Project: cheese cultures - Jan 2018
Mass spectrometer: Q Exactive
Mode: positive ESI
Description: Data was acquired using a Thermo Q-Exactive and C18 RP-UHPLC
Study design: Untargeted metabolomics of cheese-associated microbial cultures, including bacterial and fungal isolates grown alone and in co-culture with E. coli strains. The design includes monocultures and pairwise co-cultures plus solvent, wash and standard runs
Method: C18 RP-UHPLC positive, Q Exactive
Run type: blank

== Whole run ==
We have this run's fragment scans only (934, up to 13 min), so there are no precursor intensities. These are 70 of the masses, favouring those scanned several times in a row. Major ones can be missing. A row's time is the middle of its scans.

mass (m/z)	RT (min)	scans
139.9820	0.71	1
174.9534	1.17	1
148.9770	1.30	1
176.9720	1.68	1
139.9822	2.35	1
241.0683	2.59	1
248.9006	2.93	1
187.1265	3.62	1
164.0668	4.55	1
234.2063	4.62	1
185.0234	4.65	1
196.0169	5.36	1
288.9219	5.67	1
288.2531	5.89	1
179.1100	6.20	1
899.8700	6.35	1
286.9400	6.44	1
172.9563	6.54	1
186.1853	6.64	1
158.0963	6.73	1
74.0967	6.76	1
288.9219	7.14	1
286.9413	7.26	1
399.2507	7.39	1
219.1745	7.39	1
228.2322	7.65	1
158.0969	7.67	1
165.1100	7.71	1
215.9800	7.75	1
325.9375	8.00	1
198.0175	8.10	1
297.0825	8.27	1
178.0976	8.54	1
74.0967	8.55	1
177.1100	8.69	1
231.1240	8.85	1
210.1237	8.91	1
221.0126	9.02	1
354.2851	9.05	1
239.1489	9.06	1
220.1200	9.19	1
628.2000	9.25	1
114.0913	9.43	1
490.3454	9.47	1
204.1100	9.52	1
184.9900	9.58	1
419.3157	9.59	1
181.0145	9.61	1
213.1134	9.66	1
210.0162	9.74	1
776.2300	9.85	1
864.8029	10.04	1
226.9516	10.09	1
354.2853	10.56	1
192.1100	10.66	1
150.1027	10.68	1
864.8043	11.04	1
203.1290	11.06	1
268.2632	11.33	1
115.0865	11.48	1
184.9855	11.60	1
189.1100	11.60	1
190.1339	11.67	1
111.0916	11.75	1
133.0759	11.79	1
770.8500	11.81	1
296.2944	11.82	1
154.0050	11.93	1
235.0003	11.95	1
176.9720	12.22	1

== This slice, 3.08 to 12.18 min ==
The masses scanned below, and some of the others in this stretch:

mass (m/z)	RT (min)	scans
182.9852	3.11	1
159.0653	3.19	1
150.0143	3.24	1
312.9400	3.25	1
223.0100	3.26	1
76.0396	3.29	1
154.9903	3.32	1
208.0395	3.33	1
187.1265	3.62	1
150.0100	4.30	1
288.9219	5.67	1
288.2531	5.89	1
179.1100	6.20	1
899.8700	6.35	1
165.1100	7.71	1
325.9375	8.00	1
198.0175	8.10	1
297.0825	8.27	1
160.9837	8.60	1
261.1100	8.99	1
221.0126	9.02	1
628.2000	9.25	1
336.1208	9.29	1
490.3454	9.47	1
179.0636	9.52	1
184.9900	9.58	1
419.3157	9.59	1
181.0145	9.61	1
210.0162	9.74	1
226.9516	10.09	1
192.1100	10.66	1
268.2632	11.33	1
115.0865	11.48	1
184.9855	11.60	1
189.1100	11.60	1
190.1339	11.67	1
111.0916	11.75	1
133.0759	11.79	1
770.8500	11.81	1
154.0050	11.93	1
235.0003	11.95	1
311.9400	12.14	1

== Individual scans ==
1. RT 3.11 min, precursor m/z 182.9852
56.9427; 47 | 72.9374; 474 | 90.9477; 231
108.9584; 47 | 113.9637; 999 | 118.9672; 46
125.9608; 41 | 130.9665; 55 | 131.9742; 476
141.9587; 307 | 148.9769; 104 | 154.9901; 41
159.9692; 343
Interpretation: Likely inorganic or metal-containing ion. Estimated probability 0.80.

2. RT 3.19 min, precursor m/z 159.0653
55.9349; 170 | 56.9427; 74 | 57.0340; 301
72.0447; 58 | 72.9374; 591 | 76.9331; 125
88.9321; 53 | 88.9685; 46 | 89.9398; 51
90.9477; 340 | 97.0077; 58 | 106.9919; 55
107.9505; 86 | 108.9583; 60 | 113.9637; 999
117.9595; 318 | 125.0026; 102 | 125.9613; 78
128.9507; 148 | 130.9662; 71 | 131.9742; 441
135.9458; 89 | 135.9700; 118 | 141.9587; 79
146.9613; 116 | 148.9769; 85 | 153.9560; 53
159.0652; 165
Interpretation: Ion formula probably C7H11O4+. The call may need more than this one scan. Some main peaks are unassigned, so the spectrum may be mixed.

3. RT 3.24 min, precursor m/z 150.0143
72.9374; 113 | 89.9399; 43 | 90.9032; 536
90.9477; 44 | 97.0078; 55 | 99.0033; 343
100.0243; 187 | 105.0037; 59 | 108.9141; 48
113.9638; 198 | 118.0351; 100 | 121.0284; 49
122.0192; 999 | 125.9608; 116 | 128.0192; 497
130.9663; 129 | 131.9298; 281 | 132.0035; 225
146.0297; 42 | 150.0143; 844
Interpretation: Neutral losses: H2O to 132.0035, CO to 122.0192.

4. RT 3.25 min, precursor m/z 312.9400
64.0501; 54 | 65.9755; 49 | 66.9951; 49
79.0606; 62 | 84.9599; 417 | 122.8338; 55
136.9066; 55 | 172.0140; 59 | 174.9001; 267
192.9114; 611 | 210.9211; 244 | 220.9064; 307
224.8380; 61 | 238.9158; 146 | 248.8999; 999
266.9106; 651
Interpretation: Likely inorganic or metal-containing ion. Estimated probability 0.80.

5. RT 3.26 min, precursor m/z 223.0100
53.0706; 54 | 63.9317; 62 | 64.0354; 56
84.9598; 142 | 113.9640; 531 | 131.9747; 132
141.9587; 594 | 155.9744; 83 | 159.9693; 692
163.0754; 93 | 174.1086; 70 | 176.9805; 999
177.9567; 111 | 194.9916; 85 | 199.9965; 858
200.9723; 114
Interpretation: Likely inorganic or metal-containing ion. Estimated probability 0.80.

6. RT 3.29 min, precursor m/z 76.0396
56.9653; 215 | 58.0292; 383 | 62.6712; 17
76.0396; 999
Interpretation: Ion formula probably C2H6NO2+. Estimated probability 0.78.
Structure candidates for C2H5NO2 [M+H]+, most likely first: Glycine, NCC(=O)O 0.12; 2-hydroxyacetamide, NC(=O)CO 0.05; Acetohydroxamic acid, CC(=O)NO 0.03; something else 0.80
Annotated peaks: 58.0292 C2H4NO+ loss of H2O; 76.0396 C2H6NO2+ precursor

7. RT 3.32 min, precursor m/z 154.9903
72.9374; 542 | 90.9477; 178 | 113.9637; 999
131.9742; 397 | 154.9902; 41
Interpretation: Likely inorganic or metal-containing ion. Estimated probability 0.80.

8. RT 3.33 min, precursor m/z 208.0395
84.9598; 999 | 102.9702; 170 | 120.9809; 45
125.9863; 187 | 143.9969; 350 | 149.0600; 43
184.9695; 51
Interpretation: Probably not a sample metabolite as such: calcium adduct ion, CaC7H10N3O2+. Estimated probability 0.80.

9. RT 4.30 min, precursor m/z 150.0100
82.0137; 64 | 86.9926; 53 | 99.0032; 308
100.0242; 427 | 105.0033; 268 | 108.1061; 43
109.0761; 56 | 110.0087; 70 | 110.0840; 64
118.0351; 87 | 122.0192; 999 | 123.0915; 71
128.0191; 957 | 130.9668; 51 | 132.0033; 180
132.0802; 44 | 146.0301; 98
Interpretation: No annotation.

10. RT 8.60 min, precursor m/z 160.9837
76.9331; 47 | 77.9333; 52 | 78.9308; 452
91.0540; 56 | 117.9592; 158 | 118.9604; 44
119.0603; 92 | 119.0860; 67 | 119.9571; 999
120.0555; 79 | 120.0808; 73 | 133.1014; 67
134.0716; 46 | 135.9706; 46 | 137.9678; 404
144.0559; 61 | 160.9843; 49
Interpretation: No annotation.

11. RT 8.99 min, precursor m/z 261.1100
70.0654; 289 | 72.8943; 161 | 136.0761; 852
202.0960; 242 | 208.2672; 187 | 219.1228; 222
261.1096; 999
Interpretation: No confident match or formula.

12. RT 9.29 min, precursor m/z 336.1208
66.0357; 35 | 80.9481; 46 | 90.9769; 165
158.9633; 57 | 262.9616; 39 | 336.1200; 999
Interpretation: Ion formula C18H19NNaO4+; adduct and structure open. This ion alone may not settle the call.

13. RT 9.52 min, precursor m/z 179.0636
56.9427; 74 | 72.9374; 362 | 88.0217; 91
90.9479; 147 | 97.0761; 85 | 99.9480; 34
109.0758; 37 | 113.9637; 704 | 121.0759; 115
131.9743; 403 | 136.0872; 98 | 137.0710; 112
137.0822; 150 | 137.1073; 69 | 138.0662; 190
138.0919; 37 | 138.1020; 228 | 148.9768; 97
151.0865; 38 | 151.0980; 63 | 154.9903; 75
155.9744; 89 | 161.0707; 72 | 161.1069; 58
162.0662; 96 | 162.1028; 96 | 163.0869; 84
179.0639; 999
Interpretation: Unknown.

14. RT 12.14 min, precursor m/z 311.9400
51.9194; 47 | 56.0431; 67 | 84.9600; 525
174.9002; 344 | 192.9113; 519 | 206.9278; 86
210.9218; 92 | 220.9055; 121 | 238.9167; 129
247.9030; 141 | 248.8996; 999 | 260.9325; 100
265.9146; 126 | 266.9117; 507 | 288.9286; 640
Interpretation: Likely inorganic or metal-containing ion. Estimated probability 0.80.

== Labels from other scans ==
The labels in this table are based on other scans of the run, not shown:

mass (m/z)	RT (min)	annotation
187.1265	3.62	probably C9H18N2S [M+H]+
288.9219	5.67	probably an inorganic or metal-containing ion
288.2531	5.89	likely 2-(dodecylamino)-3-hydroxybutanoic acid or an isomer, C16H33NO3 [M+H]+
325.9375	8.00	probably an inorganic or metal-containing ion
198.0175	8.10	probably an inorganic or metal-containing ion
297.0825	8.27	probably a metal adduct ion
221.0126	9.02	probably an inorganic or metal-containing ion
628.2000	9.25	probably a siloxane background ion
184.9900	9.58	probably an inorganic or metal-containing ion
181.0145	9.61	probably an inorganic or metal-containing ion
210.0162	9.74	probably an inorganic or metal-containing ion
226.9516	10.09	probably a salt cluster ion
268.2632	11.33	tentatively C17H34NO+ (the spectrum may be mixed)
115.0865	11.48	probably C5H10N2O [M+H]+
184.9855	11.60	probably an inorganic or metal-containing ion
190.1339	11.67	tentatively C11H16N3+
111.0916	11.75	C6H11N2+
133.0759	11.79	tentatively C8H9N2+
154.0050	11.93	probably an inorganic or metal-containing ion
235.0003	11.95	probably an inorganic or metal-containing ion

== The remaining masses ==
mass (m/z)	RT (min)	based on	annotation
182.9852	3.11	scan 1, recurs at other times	probably an inorganic or metal-containing ion (perhaps background, or a peak's tail)
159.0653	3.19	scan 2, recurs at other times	tentatively C7H11O4+ (the spectrum may be mixed) (perhaps background, or a peak's tail)
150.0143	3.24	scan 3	unassigned
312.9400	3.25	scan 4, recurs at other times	probably an inorganic or metal-containing ion (perhaps background, or a peak's tail)
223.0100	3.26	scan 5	probably an inorganic or metal-containing ion
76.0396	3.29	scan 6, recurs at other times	tentatively C2H6NO2+ (perhaps background, or a peak's tail)
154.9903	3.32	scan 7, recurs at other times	probably an inorganic or metal-containing ion (perhaps background, or a peak's tail)
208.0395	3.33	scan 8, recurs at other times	probably a calcium adduct ion (perhaps background, or a peak's tail)
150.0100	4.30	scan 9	unassigned
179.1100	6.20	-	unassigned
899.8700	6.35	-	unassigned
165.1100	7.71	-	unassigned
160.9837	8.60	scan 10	unassigned
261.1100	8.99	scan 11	unassigned
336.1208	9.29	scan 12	probably C18H19NNaO4+
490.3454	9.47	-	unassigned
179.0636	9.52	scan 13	unassigned
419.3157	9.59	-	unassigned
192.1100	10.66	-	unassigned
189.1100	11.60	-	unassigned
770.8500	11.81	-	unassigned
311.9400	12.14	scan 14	probably an inorganic or metal-containing ion